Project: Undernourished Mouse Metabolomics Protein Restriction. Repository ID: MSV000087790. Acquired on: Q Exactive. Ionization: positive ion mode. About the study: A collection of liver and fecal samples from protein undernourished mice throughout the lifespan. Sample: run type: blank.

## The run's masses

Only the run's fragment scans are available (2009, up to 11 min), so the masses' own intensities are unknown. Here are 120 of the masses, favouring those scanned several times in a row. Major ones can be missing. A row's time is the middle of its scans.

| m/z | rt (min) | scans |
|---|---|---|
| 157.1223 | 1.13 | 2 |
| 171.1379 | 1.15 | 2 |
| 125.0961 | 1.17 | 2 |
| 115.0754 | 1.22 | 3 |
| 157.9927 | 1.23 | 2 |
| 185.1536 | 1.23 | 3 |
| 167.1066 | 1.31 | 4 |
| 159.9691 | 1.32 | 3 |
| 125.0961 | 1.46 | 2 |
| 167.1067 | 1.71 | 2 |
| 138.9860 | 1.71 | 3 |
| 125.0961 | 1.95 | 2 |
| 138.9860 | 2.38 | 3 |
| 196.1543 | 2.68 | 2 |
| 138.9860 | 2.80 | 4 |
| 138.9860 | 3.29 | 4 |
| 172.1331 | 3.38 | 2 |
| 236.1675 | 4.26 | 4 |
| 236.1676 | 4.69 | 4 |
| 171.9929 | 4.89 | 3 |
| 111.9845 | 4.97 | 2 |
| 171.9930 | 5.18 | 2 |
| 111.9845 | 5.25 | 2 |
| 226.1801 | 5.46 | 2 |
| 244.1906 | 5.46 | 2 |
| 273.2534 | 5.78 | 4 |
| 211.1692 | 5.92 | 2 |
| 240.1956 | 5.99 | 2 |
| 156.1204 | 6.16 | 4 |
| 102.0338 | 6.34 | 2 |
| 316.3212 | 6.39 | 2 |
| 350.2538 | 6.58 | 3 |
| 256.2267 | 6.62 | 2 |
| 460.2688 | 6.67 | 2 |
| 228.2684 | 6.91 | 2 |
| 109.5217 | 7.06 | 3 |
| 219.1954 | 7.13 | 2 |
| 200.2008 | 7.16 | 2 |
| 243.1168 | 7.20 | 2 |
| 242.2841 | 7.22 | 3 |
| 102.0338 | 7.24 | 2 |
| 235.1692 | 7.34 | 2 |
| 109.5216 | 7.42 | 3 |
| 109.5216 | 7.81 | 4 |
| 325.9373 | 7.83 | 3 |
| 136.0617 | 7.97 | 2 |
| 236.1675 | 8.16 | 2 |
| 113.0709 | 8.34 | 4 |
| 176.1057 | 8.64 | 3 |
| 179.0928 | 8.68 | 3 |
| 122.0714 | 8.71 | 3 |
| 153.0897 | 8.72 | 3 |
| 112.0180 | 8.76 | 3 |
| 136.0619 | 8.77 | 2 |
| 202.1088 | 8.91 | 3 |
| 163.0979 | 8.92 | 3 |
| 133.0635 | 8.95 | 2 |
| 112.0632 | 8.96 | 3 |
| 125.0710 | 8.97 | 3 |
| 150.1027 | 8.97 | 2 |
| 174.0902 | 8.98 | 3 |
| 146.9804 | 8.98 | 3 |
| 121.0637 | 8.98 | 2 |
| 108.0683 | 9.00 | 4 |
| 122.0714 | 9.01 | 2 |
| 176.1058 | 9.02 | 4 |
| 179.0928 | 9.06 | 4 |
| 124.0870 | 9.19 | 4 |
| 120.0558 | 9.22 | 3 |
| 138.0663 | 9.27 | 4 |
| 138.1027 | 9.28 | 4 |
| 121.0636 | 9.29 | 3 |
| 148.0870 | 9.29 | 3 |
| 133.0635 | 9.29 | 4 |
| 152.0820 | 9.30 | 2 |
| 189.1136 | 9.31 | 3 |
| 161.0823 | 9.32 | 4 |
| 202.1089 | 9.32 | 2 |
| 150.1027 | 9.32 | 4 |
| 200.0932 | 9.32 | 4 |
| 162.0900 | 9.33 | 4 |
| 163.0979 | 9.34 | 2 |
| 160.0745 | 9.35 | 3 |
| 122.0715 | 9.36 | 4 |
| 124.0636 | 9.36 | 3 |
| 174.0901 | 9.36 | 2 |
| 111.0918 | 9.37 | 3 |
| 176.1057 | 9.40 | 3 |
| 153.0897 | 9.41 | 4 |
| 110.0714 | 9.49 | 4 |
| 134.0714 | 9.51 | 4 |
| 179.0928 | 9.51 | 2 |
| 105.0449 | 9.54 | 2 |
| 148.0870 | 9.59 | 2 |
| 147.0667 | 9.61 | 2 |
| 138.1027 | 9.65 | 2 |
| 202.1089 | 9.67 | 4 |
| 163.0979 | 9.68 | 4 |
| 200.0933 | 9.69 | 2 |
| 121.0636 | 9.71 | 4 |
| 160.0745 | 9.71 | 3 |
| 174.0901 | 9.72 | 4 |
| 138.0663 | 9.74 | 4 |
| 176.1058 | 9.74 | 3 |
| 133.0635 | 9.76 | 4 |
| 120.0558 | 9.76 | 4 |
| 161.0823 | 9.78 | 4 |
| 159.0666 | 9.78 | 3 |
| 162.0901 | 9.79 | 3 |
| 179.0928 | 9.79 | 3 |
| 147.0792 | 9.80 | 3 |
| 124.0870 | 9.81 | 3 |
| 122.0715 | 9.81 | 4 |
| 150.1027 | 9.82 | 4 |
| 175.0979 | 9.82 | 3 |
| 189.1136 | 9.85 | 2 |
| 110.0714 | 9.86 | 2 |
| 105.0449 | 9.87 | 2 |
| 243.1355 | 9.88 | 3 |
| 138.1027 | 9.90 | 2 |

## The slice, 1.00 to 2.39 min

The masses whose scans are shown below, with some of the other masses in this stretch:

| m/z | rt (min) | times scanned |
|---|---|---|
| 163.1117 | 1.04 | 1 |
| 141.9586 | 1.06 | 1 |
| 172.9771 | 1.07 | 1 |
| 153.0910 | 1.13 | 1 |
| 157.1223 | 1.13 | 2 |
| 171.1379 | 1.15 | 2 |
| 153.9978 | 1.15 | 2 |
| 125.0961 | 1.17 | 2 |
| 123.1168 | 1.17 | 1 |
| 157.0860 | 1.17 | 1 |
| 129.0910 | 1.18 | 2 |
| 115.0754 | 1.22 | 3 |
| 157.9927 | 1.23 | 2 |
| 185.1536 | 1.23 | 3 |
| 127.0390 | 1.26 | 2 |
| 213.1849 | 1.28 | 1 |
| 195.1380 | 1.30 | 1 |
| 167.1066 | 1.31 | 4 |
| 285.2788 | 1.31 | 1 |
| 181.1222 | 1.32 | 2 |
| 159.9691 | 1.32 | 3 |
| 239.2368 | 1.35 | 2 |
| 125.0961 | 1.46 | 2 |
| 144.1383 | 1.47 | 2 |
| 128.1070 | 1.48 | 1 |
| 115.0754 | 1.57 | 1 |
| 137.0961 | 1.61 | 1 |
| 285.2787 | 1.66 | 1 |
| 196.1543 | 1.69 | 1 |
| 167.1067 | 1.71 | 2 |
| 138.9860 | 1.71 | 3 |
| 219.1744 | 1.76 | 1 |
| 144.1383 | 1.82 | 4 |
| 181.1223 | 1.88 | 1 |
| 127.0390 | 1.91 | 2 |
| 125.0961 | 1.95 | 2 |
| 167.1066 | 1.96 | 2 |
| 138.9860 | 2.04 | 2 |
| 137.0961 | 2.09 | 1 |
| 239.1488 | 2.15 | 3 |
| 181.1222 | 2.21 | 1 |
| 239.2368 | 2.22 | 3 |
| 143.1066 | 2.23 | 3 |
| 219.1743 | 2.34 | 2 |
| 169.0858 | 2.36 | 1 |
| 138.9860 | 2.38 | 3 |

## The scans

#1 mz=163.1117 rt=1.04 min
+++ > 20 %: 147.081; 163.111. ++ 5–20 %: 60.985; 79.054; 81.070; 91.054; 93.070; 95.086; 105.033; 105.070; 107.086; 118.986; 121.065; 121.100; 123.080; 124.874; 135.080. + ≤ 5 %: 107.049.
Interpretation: Ion formula C11H15O+; adduct and structure open.

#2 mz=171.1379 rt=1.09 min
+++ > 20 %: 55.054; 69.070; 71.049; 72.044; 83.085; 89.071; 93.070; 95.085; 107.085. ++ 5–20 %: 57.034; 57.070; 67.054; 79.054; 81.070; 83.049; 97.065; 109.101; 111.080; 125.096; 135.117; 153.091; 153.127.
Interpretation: Losses from the precursor: H2O to 153.127, 2 H2O to 135.117, C2H6O to 125.096. Fragments: 95.085 C7H11+, 93.070 C7H9+, 83.085 C6H11+, 71.049 C4H7O+, 69.070 C5H9+, 55.054 C4H7+. Likely formula C10H18O2 ([M+H]+, ion C10H19O2+).

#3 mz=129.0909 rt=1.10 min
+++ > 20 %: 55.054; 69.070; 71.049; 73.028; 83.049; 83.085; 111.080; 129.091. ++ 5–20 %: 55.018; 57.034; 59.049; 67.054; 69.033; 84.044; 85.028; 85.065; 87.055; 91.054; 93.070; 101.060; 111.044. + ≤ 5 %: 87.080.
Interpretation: Likely formula C7H12O2 ([M+H]+, ion C7H13O2+).

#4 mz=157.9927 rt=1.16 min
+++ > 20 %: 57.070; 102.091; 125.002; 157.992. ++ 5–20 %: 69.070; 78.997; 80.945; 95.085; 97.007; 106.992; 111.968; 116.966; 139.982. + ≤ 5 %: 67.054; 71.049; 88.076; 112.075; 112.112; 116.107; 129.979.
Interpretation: Losses from the precursor: H2O to 139.982.

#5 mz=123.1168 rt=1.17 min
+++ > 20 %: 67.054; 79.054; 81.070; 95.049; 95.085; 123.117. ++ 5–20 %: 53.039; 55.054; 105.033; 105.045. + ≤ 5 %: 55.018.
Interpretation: Ion formula C9H15+; adduct and structure open.

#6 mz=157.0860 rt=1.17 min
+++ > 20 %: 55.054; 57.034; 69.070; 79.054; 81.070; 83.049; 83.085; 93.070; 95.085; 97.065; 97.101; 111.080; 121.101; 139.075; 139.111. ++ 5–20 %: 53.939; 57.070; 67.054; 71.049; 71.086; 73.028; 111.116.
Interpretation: Assigned ions: 69.070 C5H9+, 55.054 C4H7+. Likely formula C8H12O3 ([M+H]+, ion C8H13O3+).

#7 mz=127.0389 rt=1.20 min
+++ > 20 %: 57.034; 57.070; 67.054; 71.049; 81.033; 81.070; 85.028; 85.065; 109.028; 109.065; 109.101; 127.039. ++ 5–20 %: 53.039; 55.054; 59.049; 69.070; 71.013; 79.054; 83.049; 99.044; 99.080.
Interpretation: Losses from the precursor: H2O to 109.028, C2H2O to 85.028, CH2O2 to 81.033, C2H2O3 to 53.039. Ion formula C6H7O3+; adduct and structure open.

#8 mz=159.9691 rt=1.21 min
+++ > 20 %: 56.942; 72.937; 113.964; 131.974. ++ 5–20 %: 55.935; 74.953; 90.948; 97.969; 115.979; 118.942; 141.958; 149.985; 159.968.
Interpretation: Reads as inorganic or metal-containing ion.

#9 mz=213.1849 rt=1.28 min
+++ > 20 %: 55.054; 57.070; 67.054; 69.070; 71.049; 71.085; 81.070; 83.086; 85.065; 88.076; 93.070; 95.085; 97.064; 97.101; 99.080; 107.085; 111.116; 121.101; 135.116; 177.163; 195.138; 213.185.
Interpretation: Peaks explained: 95.085 C7H11+, 83.086 C6H11+, 69.070 C5H9+, 57.070 C4H9+. Ion formula C13H25O2+; adduct and structure open.
Possible structures (probability):
13-Hydroxytridecanoic acid, O=C(O)CCCCCCCCCCCCO as [M+H-H2O]+ (0.04)
delta-Tridecalactone, CCCCCCCCC1CCCC(=O)O1 as [M+H]+ (0.04)
8-hydroxytridecanoic acid, CCCCCC(O)CCCCCCC(=O)O as [M+H-H2O]+ (0.03)
none of these (0.89)

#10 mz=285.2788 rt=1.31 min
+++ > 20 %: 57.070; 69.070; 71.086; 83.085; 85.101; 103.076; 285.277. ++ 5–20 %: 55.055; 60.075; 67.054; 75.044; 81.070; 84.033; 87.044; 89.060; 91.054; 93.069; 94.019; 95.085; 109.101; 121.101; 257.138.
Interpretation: Assigned product ions: 85.101 C6H13+, 71.086 C5H11+, 57.070 C4H9+. [M+H]+ of C18H36O2; a weak lead is stearic acid, CCCCCCCCCCCCCCCCCC(=O)O or something close to it. Class: Fatty Acyls.

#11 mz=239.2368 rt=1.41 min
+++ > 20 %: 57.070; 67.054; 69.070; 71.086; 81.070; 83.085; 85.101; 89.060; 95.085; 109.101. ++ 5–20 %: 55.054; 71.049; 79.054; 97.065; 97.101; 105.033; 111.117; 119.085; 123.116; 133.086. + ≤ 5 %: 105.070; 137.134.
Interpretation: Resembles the [M+H-H2O]+ spectrum of stearic acid (CCCCCCCCCCCCCCCCCC(=O)O, m/z 267.2682); the precursor differs by -C2H4. 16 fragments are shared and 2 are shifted. Ion formula C16H31O+. The link is tentative.

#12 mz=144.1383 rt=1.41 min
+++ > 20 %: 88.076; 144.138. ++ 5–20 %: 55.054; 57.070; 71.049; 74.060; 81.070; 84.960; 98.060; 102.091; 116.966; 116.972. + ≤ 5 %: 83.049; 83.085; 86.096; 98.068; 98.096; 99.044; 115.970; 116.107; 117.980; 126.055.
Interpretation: Likely formula C8H17NO ([M+H]+, ion C8H18NO+).
Possible structures for C8H17NO [M+H]+ (probability):
Octanamide, CCCCCCCC(N)=O (0.39)
6-methylheptanamide, CC(C)CCCCC(N)=O (0.03)
none of these (0.58)

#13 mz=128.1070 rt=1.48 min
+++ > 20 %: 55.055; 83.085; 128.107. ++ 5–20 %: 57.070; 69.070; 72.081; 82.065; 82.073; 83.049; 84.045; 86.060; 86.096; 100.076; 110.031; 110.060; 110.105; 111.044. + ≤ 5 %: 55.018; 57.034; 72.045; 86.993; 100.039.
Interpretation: Fragment formulas: 83.085 C6H11+, 55.055 C4H7+. Ion formula C7H14NO+; adduct and structure open.

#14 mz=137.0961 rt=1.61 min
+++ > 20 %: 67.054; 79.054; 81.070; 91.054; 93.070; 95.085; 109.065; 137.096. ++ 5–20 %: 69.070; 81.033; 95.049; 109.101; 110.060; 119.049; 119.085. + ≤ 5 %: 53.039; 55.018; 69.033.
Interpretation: Assigned product ions: 109.065 C7H9O+, 95.085 C7H11+, 81.070 C6H9+, 67.054 C5H7+. Ion formula C9H13O+; adduct and structure open.

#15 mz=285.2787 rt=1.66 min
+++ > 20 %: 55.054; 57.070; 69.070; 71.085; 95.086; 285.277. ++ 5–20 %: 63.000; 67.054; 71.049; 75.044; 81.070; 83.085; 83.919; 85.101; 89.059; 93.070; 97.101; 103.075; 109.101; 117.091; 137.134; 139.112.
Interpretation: Peaks explained: 71.085 C5H11+, 69.070 C5H9+, 57.070 C4H9+. [M+H]+ of C18H36O2; a weak lead is stearic acid, CCCCCCCCCCCCCCCCCC(=O)O or something close to it. Class: Fatty Acyls.

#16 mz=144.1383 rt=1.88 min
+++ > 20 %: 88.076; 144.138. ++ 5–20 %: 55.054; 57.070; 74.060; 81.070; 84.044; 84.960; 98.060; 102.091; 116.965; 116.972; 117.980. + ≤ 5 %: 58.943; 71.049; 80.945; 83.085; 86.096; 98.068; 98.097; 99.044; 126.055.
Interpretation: Fragments: 102.091 C5H12NO+, 88.076 C4H10NO+, 81.070 C6H9+, 74.060 C3H8NO+, 57.070 C4H9+, 55.054 C4H7+. Likely formula C8H17NO ([M+H]+, ion C8H18NO+).
Possible structures for C8H17NO [M+H]+ (probability):
Octanamide, CCCCCCCC(N)=O (0.39)
6-methylheptanamide, CC(C)CCCCC(N)=O (0.03)
none of these (0.58)

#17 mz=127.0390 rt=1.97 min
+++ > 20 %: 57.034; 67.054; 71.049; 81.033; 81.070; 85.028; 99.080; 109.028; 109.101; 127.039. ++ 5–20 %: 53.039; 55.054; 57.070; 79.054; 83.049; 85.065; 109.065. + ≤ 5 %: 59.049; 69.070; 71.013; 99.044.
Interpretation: Ion formula C6H7O3+; adduct and structure open.

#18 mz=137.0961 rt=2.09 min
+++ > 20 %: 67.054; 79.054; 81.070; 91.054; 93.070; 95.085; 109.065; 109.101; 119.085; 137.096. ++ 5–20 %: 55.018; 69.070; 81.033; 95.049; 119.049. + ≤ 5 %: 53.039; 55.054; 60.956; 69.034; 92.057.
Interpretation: Ion formula C9H13O+; adduct and structure open.

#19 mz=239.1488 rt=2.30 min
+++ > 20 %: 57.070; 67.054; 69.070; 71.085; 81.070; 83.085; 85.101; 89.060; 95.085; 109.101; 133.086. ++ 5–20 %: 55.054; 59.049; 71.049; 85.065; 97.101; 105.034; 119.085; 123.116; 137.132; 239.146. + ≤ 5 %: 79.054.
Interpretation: Ion formula C10H23O6+; adduct and structure open.

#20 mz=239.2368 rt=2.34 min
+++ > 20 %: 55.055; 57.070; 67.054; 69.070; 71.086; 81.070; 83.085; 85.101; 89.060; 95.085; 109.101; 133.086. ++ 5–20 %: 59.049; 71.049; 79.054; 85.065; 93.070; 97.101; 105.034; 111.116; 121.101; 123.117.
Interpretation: Ion formula C16H31O+; adduct and structure open. Class: Fatty Acyls.

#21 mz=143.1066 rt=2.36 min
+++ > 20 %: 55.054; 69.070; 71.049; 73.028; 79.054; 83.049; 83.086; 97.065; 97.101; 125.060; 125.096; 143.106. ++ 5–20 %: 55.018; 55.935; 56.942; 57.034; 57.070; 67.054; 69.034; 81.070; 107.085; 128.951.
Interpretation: Fragment formulas: 97.101 C7H13+, 97.065 C6H9O+, 83.086 C6H11+, 55.054 C4H7+. Likely formula C8H14O2 ([M+H]+, ion C8H15O2+).

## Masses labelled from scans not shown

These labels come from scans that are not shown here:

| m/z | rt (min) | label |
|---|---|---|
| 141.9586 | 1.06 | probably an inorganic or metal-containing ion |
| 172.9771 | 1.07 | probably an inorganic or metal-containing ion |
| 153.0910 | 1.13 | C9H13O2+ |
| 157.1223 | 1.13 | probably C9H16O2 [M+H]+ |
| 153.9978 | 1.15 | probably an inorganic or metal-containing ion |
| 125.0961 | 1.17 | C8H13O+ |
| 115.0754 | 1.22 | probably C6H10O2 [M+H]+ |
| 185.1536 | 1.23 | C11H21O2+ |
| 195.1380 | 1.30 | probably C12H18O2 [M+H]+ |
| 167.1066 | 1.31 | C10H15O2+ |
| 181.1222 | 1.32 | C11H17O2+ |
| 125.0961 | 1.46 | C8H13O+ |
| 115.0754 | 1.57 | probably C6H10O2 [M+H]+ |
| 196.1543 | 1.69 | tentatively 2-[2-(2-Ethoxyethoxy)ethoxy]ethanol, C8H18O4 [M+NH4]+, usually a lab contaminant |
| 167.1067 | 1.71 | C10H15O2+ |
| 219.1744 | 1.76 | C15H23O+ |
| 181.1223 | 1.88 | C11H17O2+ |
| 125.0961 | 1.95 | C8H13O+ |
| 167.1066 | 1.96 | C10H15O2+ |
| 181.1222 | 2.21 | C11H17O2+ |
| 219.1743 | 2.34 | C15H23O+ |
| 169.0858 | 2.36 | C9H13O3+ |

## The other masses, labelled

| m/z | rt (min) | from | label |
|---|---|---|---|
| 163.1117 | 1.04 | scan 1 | C11H15O+ |
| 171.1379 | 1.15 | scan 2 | probably C10H18O2 [M+H]+ |
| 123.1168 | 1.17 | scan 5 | C9H15+ |
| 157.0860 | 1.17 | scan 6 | probably C8H12O3 [M+H]+ |
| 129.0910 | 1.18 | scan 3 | probably C7H12O2 [M+H]+ |
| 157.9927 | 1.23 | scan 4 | unknown |
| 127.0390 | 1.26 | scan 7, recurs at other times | C6H7O3+ (perhaps background, or a peak's tail) |
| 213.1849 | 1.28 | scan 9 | C13H25O2+ |
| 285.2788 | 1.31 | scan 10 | tentatively stearic acid or an isomer, C18H36O2 [M+H]+ |
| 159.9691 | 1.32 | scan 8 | probably an inorganic or metal-containing ion |
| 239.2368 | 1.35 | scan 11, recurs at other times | C16H31O+ (perhaps background, or a peak's tail) |
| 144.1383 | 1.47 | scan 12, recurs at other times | probably C8H17NO [M+H]+ (perhaps background, or a peak's tail) |
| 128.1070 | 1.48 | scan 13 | C7H14NO+ |
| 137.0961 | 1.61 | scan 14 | C9H13O+ |
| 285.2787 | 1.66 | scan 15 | tentatively stearic acid or an isomer, C18H36O2 [M+H]+ |
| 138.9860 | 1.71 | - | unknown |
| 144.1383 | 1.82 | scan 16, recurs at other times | probably C8H17NO [M+H]+ (perhaps background, or a peak's tail) |
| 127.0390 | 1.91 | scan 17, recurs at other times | C6H7O3+ (perhaps background, or a peak's tail) |
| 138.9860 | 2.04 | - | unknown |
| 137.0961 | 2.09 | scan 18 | C9H13O+ |
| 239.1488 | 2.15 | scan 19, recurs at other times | C10H23O6+ (perhaps background, or a peak's tail) |
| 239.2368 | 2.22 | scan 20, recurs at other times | C16H31O+ (perhaps background, or a peak's tail) |
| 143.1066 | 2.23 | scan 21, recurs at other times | probably C8H14O2 [M+H]+ (perhaps background, or a peak's tail) |
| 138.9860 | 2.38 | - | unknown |